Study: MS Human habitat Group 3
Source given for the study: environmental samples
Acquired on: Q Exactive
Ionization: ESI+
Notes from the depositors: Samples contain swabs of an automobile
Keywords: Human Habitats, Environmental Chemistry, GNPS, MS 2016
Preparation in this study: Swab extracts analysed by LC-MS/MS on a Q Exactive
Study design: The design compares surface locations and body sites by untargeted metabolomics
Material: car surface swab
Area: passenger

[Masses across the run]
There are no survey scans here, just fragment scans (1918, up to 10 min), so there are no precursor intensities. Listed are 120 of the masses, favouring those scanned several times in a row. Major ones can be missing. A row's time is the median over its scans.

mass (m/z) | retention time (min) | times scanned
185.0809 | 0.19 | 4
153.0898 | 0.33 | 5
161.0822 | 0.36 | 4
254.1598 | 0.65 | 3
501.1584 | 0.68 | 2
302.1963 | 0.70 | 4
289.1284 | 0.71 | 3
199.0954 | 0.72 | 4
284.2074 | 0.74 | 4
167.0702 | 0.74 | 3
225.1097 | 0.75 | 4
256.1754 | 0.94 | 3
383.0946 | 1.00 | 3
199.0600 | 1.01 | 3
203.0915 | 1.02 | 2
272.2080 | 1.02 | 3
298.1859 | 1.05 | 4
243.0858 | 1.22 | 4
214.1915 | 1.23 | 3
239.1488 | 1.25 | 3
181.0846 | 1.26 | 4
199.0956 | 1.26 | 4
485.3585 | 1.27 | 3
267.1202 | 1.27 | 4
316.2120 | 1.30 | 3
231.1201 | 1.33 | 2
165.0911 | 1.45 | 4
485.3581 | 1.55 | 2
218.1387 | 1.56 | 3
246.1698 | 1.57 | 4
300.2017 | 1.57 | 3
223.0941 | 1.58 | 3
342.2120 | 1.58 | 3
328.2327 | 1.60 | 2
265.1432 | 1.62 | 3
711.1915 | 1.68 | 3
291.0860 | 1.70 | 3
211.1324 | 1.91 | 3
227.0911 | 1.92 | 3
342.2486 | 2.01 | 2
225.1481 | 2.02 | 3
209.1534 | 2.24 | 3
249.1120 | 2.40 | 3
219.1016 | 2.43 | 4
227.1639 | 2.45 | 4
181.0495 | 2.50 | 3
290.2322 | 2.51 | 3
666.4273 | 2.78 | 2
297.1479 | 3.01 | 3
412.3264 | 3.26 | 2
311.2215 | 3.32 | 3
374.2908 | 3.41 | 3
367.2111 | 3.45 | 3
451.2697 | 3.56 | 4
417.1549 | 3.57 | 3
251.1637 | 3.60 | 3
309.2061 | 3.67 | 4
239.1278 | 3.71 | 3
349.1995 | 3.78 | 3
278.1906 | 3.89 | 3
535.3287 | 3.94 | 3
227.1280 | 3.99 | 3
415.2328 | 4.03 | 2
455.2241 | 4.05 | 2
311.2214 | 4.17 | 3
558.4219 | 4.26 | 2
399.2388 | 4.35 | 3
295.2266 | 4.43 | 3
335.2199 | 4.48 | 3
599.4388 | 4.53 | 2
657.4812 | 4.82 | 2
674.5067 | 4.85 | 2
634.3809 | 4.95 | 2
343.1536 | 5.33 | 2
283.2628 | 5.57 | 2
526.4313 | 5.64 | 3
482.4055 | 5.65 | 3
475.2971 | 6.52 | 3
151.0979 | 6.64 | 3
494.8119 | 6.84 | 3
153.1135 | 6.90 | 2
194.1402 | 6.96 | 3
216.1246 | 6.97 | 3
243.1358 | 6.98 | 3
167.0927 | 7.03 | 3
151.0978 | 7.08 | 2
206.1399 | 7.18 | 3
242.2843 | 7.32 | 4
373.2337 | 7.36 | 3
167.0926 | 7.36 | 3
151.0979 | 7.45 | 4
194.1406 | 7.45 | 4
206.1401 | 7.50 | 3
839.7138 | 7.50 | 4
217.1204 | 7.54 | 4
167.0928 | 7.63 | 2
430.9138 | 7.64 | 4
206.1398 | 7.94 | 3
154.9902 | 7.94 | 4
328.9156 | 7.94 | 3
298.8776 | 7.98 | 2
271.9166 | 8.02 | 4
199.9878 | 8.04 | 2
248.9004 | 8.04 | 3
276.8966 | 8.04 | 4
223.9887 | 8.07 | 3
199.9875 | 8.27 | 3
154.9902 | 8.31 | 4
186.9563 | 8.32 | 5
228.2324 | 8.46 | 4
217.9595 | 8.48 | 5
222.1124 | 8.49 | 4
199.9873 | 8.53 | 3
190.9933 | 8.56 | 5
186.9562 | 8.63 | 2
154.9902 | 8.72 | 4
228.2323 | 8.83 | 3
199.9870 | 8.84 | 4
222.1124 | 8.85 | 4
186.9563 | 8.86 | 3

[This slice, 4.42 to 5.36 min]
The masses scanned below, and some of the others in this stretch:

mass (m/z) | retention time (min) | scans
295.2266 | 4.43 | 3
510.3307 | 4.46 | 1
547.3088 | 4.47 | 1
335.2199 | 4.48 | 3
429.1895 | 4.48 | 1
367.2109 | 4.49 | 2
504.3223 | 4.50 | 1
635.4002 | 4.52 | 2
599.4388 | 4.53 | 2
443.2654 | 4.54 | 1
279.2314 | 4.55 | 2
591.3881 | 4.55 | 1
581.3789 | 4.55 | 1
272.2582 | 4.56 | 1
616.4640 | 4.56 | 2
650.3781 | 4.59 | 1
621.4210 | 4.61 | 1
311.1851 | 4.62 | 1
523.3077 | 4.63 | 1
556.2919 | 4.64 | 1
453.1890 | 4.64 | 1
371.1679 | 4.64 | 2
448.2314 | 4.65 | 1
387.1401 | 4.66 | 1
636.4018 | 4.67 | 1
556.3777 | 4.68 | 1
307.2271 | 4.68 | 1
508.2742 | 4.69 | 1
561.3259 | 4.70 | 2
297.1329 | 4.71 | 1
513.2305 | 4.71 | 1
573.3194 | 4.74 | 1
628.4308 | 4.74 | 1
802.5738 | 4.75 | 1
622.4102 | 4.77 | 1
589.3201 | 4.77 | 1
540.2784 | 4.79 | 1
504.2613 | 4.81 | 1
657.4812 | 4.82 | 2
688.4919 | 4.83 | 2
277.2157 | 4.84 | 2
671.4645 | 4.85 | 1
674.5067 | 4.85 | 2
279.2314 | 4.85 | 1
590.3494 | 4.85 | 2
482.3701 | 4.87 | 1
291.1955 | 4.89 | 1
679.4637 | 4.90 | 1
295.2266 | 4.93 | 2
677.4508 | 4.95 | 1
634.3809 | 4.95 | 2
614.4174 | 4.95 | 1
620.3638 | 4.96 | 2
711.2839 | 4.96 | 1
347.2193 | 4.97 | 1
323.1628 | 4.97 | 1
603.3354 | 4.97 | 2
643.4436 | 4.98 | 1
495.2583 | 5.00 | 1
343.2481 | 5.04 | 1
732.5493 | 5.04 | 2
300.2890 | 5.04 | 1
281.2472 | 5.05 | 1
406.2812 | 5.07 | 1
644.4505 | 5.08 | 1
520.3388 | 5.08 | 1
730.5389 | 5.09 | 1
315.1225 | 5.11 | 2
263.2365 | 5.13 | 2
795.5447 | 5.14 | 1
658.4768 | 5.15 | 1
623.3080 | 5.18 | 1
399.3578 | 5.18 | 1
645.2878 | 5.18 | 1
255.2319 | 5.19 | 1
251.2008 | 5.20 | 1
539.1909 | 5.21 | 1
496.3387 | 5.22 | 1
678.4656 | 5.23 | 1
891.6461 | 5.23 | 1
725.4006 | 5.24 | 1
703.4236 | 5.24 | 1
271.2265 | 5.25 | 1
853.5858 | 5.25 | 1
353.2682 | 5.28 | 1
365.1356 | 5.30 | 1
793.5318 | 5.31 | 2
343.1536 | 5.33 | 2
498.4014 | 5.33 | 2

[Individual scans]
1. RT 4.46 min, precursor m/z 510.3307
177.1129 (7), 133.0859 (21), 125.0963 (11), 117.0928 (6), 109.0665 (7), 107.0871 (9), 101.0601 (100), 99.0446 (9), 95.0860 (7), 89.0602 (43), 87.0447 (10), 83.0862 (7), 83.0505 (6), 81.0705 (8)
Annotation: Fragments with one fitting formula: 125.0963 C8H13O+, 101.0601 C5H9O2+, 99.0446 C5H7O2+, 95.0860 C7H11+, 89.0602 C4H9O2+, 87.0447 C4H7O2+, 83.0862 C6H11+, 81.0705 C6H9+. Often a marker: 89.0602 (polyethylene glycol unit); isomers are possible.

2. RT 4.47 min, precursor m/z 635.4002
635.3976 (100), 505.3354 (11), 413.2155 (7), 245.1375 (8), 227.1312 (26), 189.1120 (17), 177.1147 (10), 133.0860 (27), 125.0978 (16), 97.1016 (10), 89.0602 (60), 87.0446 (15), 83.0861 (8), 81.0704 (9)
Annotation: Fragments with one fitting formula: 97.1016 C7H13+, 89.0602 C4H9O2+, 87.0446 C4H7O2+, 83.0861 C6H11+, 81.0704 C6H9+. Often a marker: 89.0602 (polyethylene glycol unit); isomers are possible.

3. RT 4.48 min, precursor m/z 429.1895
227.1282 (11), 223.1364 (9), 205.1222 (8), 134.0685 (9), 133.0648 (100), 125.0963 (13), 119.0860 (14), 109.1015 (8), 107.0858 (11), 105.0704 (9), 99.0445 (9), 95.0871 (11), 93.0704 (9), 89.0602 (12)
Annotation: The ion is C24H29O7+. Confidence 0.93.
Peak assignments:
- 93.0704 = C7H9+
- 99.0445 = C5H7O2+
- 105.0704 = C8H9+
- 107.0858 = C8H11+
- 109.1015 = C8H13+
- 119.0860 = C9H11+
- 125.0963 = C8H13O+
- 133.0648 = C9H9O+
- 205.1222 = C13H17O2+
- 227.1282 = C12H19O4+

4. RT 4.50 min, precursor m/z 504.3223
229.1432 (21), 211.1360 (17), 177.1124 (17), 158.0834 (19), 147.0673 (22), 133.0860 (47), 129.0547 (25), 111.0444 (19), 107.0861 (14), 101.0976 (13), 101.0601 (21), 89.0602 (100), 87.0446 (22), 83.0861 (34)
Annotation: Fragments with one fitting formula: 129.0547 C6H9O3+, 111.0444 C6H7O2+, 107.0861 C8H11+, 101.0601 C5H9O2+, 89.0602 C4H9O2+, 87.0446 C4H7O2+, 83.0861 C6H11+. Often a marker: 89.0602 (polyethylene glycol unit); isomers are possible.

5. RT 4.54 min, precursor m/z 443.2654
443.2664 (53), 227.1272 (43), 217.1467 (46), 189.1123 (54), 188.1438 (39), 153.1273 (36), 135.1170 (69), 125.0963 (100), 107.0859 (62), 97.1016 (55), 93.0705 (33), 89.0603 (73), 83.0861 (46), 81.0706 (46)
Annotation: The ion is C23H39O8+. Confidence 0.99.
Peak assignments:
- 81.0706 = C6H9+
- 83.0861 = C6H11+
- 89.0603 = C4H9O2+
- 93.0705 = C7H9+
- 97.1016 = C7H13+
- 107.0859 = C8H11+
- 125.0963 = C8H13O+
- 135.1170 = C10H15+
- 153.1273 = C10H17O+
- 189.1123 = C9H17O4+
- 443.2664 = C23H39O8+ precursor

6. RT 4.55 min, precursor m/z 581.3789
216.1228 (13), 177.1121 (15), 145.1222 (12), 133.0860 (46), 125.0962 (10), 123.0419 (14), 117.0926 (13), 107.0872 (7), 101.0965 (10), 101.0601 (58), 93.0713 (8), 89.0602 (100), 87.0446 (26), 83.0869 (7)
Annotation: Fragments with one fitting formula: 125.0962 C8H13O+, 101.0965 C6H13O+, 101.0601 C5H9O2+, 89.0602 C4H9O2+, 87.0446 C4H7O2+. Often a marker: 89.0602 (polyethylene glycol unit); isomers are possible.

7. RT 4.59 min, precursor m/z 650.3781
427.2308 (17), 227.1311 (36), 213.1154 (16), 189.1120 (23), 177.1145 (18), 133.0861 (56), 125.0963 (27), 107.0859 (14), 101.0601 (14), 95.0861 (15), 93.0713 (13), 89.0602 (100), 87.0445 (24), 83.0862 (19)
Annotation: Fragments with one fitting formula: 125.0963 C8H13O+, 107.0859 C8H11+, 101.0601 C5H9O2+, 95.0861 C7H11+, 89.0602 C4H9O2+, 87.0445 C4H7O2+, 83.0862 C6H11+. Often a marker: 89.0602 (polyethylene glycol unit); isomers are possible.

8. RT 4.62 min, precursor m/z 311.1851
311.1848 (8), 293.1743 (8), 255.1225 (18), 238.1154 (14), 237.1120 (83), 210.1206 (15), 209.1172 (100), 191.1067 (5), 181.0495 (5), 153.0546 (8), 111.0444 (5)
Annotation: Ion formula probably C17H27O5+. Confidence 0.89.
Peak assignments:
- 111.0444 = C6H7O2+
- 153.0546 = C8H9O3+
- 181.0495 = C9H9O4+
- 191.1067 = C12H15O2+
- 209.1172 = C12H17O3+
- 237.1120 = C13H17O4+
- 255.1225 = C13H19O5+
- 293.1743 = C17H25O4+
- 311.1848 = C17H27O5+ precursor

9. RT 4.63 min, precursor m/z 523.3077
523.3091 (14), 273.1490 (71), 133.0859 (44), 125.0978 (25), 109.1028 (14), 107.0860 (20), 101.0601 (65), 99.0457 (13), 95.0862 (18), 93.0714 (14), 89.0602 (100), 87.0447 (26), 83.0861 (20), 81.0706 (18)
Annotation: Fragments with one fitting formula: 107.0860 C8H11+, 101.0601 C5H9O2+, 95.0862 C7H11+, 89.0602 C4H9O2+, 87.0447 C4H7O2+, 83.0861 C6H11+, 81.0706 C6H9+. Often a marker: 89.0602 (polyethylene glycol unit); isomers are possible.

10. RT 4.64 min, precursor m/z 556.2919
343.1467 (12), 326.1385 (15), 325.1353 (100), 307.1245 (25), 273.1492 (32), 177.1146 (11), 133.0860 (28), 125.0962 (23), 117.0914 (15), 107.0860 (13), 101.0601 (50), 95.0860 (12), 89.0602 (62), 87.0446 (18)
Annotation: Fragments with one fitting formula: 125.0962 C8H13O+, 117.0914 C6H13O2+, 107.0860 C8H11+, 101.0601 C5H9O2+, 95.0860 C7H11+, 89.0602 C4H9O2+, 87.0446 C4H7O2+. Often a marker: 89.0602 (polyethylene glycol unit); isomers are possible.

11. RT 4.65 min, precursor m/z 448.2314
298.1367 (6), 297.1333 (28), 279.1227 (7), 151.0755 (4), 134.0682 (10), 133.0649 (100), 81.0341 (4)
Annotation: C24H34NO7+; most likely C24H30O7 as [M+NH4]+. No structure assigned. Confidence 0.90. Likely class: Benzene and substituted derivatives.
Peak assignments:
- 81.0341 = C5H5O+
- 133.0649 = C9H9O+
- 151.0755 = C9H11O2+
- 279.1227 = C15H19O5+
- 297.1333 = C15H21O6+

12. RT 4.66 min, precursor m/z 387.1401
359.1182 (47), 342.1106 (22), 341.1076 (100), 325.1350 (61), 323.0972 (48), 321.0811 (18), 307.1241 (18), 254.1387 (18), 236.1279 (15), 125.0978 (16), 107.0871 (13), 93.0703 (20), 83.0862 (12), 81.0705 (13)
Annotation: Fragments with one fitting formula: 93.0703 C7H9+, 83.0862 C6H11+, 81.0705 C6H9+.

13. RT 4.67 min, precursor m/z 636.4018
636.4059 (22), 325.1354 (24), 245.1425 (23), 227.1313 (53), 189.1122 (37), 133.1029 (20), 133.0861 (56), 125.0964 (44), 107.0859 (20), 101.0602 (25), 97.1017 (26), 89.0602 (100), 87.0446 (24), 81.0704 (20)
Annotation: Fragments with one fitting formula: 125.0964 C8H13O+, 107.0859 C8H11+, 101.0602 C5H9O2+, 97.1017 C7H13+, 89.0602 C4H9O2+, 87.0446 C4H7O2+, 81.0704 C6H9+. Often a marker: 89.0602 (polyethylene glycol unit); isomers are possible.

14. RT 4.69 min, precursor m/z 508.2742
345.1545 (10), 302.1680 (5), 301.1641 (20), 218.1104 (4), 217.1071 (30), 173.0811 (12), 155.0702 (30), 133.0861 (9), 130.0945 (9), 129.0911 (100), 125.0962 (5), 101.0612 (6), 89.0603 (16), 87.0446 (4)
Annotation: Fragments with one fitting formula: 155.0702 C8H11O3+, 129.0911 C7H13O2+, 125.0962 C8H13O+, 89.0603 C4H9O2+. Often a marker: 89.0603 (polyethylene glycol unit); isomers are possible.

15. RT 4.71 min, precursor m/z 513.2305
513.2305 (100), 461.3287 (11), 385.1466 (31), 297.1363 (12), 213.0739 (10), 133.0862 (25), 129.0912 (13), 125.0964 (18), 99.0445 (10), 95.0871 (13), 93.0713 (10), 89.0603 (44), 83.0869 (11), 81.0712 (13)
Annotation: Ion formula probably C23H38NaO11+. Confidence 0.60.
Peak assignments:
- 89.0603 = C4H9O2+
- 99.0445 = C5H7O2+
- 125.0964 = C8H13O+
- 129.0912 = C7H13O2+
- 213.0739 = C8H14NaO5+
- 385.1466 = C16H26NaO9+
- 513.2305 = C23H38NaO11+ precursor

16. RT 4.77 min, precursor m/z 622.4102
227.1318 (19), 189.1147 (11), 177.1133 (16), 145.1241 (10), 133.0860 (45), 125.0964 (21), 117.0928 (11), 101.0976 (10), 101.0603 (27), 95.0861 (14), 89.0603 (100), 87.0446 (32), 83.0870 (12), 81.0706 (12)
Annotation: Ion formula probably C38H56NO6+. The call may need more than this one scan. Confidence 0.62.
Peak assignments:
- 81.0706 = C6H9+
- 87.0446 = C4H7O2+
- 95.0861 = C7H11+
- 101.0603 = C5H9O2+
- 125.0964 = C8H13O+
- 189.1147 = C12H15NO+•
- 227.1318 = C15H17NO+•

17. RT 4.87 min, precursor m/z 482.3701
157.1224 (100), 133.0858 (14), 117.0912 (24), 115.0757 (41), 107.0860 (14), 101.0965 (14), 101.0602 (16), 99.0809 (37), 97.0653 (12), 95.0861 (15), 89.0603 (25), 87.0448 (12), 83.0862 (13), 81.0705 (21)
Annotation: C24H52NO8+; most likely C24H48O8 as [M+NH4]+. No structure assigned. Confidence 0.91.
Peak assignments:
- 81.0705 = C6H9+
- 83.0862 = C6H11+
- 87.0448 = C4H7O2+
- 89.0603 = C4H9O2+
- 95.0861 = C7H11+
- 97.0653 = C6H9O+
- 99.0809 = C6H11O+
- 101.0602 = C5H9O2+
- 101.0965 = C6H13O+
- 107.0860 = C8H11+
- 115.0757 = C6H11O2+
- 117.0912 = C6H13O2+
- 157.1224 = C9H17O2+

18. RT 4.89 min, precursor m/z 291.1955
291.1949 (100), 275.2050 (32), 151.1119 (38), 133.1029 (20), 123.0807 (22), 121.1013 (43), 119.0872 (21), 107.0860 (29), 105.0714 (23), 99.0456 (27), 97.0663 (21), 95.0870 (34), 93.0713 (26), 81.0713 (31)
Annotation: The ion is C18H27O3+. This scan alone may not settle the call. Some main peaks are unassigned, so the spectrum may be mixed.

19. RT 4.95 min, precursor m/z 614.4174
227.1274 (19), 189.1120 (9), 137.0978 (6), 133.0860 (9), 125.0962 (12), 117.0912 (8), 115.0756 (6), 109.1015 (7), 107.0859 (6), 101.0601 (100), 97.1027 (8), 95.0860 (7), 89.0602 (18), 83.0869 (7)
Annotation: Fragments with one fitting formula: 125.0962 C8H13O+, 117.0912 C6H13O2+, 115.0756 C6H11O2+, 109.1015 C8H13+, 107.0859 C8H11+, 101.0601 C5H9O2+, 95.0860 C7H11+, 89.0602 C4H9O2+. Often a marker: 89.0602 (polyethylene glycol unit); isomers are possible.

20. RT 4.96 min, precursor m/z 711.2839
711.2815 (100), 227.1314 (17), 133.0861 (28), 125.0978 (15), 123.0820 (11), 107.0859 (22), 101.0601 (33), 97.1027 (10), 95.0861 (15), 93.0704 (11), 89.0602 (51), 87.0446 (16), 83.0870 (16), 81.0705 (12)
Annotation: Fragments with one fitting formula: 107.0859 C8H11+, 101.0601 C5H9O2+, 95.0861 C7H11+, 93.0704 C7H9+, 89.0602 C4H9O2+, 87.0446 C4H7O2+, 81.0705 C6H9+. Often a marker: 89.0602 (polyethylene glycol unit); isomers are possible.

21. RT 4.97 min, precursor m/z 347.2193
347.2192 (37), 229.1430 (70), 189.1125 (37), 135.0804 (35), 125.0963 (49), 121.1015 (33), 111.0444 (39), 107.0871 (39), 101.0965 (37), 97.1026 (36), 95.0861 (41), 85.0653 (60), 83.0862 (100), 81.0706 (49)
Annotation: The ion is C19H32NaO4+. This ion alone may not settle the call. Confidence 0.92.
Peak assignments:
- 81.0706 = C6H9+
- 83.0862 = C6H11+
- 85.0653 = C5H9O+
- 95.0861 = C7H11+
- 101.0965 = C6H13O+
- 111.0444 = C6H7O2+
- 121.1015 = C9H13+
- 125.0963 = C8H13O+
- 135.0804 = C9H11O+
- 189.1125 = C9H17O4+
- 229.1430 = C12H21O4+
- 347.2192 = C19H32NaO4+ precursor

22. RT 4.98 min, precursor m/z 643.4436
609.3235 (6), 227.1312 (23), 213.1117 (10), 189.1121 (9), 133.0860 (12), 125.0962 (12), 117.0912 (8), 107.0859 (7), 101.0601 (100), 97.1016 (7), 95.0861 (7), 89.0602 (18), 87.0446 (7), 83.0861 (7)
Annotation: Fragments with one fitting formula: 125.0962 C8H13O+, 117.0912 C6H13O2+, 107.0859 C8H11+, 101.0601 C5H9O2+, 97.1016 C7H13+, 95.0861 C7H11+, 89.0602 C4H9O2+, 87.0446 C4H7O2+, 83.0861 C6H11+. Often a marker: 89.0602 (polyethylene glycol unit); isomers are possible.

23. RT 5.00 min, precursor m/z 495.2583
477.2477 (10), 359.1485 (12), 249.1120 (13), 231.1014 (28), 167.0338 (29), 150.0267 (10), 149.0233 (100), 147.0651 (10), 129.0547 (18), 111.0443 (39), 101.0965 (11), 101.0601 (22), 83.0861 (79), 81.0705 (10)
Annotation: The ion is C26H39O9+. Confidence 0.96.
Peak assignments:
- 81.0705 = C6H9+
- 83.0861 = C6H11+
- 101.0601 = C5H9O2+
- 101.0965 = C6H13O+
- 111.0443 = C6H7O2+
- 129.0547 = C6H9O3+
- 147.0651 = C6H11O4+
- 149.0233 = C8H5O3+
- 167.0338 = C8H7O4+
- 231.1014 = C14H15O3+
- 249.1120 = C14H17O4+
- 477.2477 = C26H37O8+

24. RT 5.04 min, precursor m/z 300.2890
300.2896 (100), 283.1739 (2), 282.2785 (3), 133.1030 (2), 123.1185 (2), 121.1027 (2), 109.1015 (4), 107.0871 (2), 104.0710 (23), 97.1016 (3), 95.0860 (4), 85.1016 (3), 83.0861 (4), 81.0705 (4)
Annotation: The ion is C18H38NO2+. Confidence 1.00.
Peak assignments:
- 81.0705 = C6H9+
- 83.0861 = C6H11+
- 85.1016 = C6H13+
- 95.0860 = C7H11+
- 97.1016 = C7H13+
- 104.0710 = C4H10NO2+
- 109.1015 = C8H13+
- 300.2896 = C18H38NO2+ precursor

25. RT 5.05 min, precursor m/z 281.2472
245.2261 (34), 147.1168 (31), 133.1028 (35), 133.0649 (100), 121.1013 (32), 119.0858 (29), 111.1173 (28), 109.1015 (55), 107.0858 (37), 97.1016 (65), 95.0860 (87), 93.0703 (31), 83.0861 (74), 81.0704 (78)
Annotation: The ion is C18H33O2+. Confidence 1.00.
Peak assignments:
- 81.0704 = C6H9+
- 83.0861 = C6H11+
- 93.0703 = C7H9+
- 95.0860 = C7H11+
- 97.1016 = C7H13+
- 107.0858 = C8H11+
- 109.1015 = C8H13+
- 111.1173 = C8H15+
- 119.0858 = C9H11+
- 121.1013 = C9H13+
- 147.1168 = C11H15+
- 245.2261 = C18H29+

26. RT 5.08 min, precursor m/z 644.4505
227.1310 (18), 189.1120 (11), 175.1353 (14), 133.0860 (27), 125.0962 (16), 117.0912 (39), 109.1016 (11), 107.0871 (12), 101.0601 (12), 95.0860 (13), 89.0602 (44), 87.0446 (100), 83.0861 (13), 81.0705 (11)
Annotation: Fragments with one fitting formula: 125.0962 C8H13O+, 117.0912 C6H13O2+, 109.1016 C8H13+, 101.0601 C5H9O2+, 95.0860 C7H11+, 89.0602 C4H9O2+, 87.0446 C4H7O2+, 83.0861 C6H11+, 81.0705 C6H9+. Often a marker: 89.0602 (polyethylene glycol unit); isomers are possible.

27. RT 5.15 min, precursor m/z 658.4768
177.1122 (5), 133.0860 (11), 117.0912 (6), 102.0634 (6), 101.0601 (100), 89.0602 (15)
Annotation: Fragments with one fitting formula: 117.0912 C6H13O2+, 101.0601 C5H9O2+, 89.0602 C4H9O2+. Often a marker: 89.0602 (polyethylene glycol unit); isomers are possible.

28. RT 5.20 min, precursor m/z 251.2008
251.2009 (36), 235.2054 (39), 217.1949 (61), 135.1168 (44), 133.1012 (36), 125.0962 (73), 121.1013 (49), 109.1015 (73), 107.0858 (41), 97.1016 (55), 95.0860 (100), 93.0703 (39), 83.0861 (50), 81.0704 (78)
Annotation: The ion is C16H27O2+. Confidence 1.00.
Peak assignments:
- 81.0704 = C6H9+
- 83.0861 = C6H11+
- 93.0703 = C7H9+
- 95.0860 = C7H11+
- 97.1016 = C7H13+
- 107.0858 = C8H11+
- 109.1015 = C8H13+
- 121.1013 = C9H13+
- 125.0962 = C8H13O+
- 135.1168 = C10H15+
- 251.2009 = C16H27O2+ precursor

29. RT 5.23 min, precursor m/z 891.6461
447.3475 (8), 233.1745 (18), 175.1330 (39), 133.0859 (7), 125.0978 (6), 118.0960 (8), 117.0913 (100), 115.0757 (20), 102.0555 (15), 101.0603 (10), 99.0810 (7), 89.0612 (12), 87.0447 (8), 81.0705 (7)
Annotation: Fragments with one fitting formula: 117.0913 C6H13O2+, 115.0757 C6H11O2+, 102.0555 C4H8NO2+, 101.0603 C5H9O2+, 99.0810 C6H11O+, 87.0447 C4H7O2+, 81.0705 C6H9+.

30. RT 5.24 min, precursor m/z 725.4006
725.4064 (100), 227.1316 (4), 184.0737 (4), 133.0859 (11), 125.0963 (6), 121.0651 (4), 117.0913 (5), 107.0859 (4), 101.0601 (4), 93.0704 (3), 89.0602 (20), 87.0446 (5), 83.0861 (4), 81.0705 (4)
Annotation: Formula candidates: C40H57N2O10+ 0.11. Fragments with one fitting formula: 125.0963 C8H13O+, 121.0651 C8H9O+, 117.0913 C6H13O2+, 107.0859 C8H11+, 101.0601 C5H9O2+, 93.0704 C7H9+, 89.0602 C4H9O2+, 87.0446 C4H7O2+, 83.0861 C6H11+, 81.0705 C6H9+. Often a marker: 89.0602 (polyethylene glycol unit); isomers are possible.

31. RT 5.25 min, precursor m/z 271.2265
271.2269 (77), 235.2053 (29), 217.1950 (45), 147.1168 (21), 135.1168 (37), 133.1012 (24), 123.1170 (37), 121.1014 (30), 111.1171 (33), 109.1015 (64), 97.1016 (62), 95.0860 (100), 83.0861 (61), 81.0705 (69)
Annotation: C16H31O3+; most likely C16H30O3 as [M+H]+. No structure assigned. Confidence 0.93.
Peak assignments:
- 81.0705 = C6H9+
- 83.0861 = C6H11+
- 95.0860 = C7H11+
- 97.1016 = C7H13+
- 109.1015 = C8H13+
- 111.1171 = C8H15+
- 121.1014 = C9H13+
- 123.1170 = C9H15+
- 135.1168 = C10H15+
- 147.1168 = C11H15+
- 217.1950 = C16H25+
- 235.2053 = C16H27O+
- 271.2269 = C16H31O3+ precursor

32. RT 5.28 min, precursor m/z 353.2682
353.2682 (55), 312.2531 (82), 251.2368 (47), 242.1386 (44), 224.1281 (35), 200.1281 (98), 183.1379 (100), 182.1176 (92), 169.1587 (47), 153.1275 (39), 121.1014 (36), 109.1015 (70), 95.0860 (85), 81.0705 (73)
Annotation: The ion is C21H37O4+. Confidence 1.00.
Peak assignments:
- 81.0705 = C6H9+
- 95.0860 = C7H11+
- 109.1015 = C8H13+
- 121.1014 = C9H13+
- 153.1275 = C10H17O+
- 169.1587 = C11H21O+
- 183.1379 = C11H19O2+
- 251.2368 = C17H31O+
- 353.2682 = C21H37O4+ precursor

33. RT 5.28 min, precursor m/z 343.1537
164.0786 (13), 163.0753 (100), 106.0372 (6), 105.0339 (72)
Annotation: The ion is C20H23O5+. Confidence 1.00. Likely class: Benzene and substituted derivatives.
Peak assignments:
- 105.0339 = C7H5O+
- 163.0753 = C10H11O2+

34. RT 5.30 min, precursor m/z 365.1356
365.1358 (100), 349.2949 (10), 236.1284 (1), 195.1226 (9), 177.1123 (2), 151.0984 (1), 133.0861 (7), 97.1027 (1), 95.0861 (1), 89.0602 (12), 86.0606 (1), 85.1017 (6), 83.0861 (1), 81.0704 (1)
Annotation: [M+Na]+ of C20H22O5; a weak lead is Di(propylene glycol) dibenzoate, CC(COCC(C)OC(=O)c1ccccc1)OC(=O)c1ccccc1 or something close to it. Confidence 0.56.
Chance of each structure for C20H22O5 [M+Na]+:
- Di(propylene glycol) dibenzoate, CC(COCC(C)OC(=O)c1ccccc1)OC(=O)c1ccccc1: 0.12
- 3-(3-benzoyloxypropoxy)propyl benzoate, O=C(OCCCOCCCOC(=O)c1ccccc1)c1ccccc1: 0.05
- none of these: 0.83
Peak assignments:
- 81.0704 = C6H9+
- 83.0861 = C6H11+
- 85.1017 = C6H13+
- 95.0861 = C7H11+
- 365.1358 = C20H22NaO5+ precursor

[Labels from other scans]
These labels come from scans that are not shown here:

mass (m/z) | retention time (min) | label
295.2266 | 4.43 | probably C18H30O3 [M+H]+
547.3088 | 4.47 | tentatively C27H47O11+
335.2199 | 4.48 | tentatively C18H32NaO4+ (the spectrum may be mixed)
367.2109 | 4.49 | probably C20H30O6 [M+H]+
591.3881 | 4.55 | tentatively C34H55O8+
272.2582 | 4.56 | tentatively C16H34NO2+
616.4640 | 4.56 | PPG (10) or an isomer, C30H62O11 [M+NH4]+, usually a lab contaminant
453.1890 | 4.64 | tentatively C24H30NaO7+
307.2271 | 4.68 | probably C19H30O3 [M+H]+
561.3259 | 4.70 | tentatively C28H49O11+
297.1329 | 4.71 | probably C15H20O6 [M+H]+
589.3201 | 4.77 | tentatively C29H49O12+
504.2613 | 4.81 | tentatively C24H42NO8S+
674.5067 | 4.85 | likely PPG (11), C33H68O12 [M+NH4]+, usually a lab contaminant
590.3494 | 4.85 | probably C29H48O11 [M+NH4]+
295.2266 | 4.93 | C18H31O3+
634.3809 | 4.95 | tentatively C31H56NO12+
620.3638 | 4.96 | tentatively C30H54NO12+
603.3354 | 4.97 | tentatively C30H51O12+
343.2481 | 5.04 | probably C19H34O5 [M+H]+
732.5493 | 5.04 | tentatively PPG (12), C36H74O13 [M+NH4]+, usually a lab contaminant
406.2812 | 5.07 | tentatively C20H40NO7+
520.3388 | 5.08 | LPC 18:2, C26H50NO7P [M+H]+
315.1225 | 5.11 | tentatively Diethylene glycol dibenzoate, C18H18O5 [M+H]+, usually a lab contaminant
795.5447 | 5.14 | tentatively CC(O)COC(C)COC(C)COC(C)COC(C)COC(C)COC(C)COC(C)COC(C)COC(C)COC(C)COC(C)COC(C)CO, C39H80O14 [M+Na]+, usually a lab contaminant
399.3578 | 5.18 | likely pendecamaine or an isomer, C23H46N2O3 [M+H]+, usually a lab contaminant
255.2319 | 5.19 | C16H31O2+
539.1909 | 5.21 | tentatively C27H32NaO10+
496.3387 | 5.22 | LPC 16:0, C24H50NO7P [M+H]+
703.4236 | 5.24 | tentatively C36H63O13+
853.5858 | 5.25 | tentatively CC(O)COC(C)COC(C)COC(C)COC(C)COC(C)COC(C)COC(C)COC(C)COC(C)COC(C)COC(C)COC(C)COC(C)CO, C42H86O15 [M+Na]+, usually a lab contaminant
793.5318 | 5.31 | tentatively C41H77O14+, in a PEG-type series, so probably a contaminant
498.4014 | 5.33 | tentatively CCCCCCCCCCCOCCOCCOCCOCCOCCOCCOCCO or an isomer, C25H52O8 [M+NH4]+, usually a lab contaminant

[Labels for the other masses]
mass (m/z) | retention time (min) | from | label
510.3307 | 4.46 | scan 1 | not assigned
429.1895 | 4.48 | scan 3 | C24H29O7+
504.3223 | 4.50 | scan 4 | not assigned
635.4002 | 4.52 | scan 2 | not assigned
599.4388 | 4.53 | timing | probably [M+H]+ of the molecule that gives 616.4640 (PPG (10) or an isomer), usually a lab contaminant
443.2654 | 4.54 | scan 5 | C23H39O8+
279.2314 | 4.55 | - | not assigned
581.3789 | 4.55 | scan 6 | not assigned
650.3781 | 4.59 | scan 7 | not assigned
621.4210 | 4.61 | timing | probably [M+Na]+ of the molecule that gives 616.4640 (PPG (10) or an isomer), usually a lab contaminant
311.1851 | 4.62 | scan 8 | tentatively C17H27O5+
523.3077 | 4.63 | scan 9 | not assigned
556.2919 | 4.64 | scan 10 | not assigned
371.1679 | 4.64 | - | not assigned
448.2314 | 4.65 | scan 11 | probably C24H30O7 [M+NH4]+
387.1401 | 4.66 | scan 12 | not assigned
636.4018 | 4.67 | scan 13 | not assigned
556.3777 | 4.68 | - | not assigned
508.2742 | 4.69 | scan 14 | not assigned
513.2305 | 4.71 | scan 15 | tentatively C23H38NaO11+
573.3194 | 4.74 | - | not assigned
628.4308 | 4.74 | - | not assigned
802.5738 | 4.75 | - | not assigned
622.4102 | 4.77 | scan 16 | tentatively C38H56NO6+
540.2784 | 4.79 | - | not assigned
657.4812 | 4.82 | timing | probably [M+H]+ of the molecule that gives 674.5067 (likely PPG (11)), usually a lab contaminant
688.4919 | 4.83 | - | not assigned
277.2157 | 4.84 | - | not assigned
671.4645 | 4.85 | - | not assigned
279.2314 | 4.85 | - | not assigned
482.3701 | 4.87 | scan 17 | probably C24H48O8 [M+NH4]+
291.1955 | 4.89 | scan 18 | probably C18H27O3+ (the spectrum may be mixed)
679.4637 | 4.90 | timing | probably [M+Na]+ of the molecule that gives 674.5067 (likely PPG (11)), usually a lab contaminant
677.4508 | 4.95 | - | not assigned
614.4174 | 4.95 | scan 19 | not assigned
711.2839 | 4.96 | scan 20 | not assigned
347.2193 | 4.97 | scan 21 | probably C19H32NaO4+
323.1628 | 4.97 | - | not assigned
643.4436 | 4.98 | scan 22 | not assigned
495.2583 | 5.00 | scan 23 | C26H39O9+
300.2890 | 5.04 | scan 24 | C18H38NO2+
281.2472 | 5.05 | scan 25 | C18H33O2+
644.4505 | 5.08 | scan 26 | not assigned
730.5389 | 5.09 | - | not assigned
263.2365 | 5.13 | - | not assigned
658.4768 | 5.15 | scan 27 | not assigned
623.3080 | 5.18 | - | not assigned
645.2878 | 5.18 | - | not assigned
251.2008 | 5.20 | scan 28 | C16H27O2+
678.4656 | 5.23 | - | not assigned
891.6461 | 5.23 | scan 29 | not assigned
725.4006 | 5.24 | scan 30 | not assigned
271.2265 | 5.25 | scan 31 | probably C16H30O3 [M+H]+
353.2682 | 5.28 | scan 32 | C21H37O4+, in a PEG-type series, so probably a contaminant
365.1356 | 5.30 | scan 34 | tentatively Di(propylene glycol) dibenzoate or an isomer, C20H22O5 [M+Na]+, usually a lab contaminant
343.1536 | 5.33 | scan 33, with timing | probably [M+H]+ of the molecule that gives 365.1356 (tentatively Di(propylene glycol) dibenzoate or an isomer), usually a lab contaminant

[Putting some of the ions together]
- At 4.56 min, 3 masses probably come from one molecule, PPG (10) or an isomer (C30H62O11), usually a lab contaminant: 616.4640 [M+NH4]+, 599.4388 [M+H]+ and 621.4210 [M+Na]+.
- At 4.85 min, 3 masses probably come from one molecule, likely PPG (11) (C33H68O12), usually a lab contaminant: 674.5067 [M+NH4]+, 657.4812 [M+H]+ and 679.4637 [M+Na]+.
- At 5.30 min, 2 masses probably come from one molecule, tentatively Di(propylene glycol) dibenzoate or an isomer (C20H22O5), usually a lab contaminant: 365.1356 [M+Na]+ and 343.1536 [M+H]+.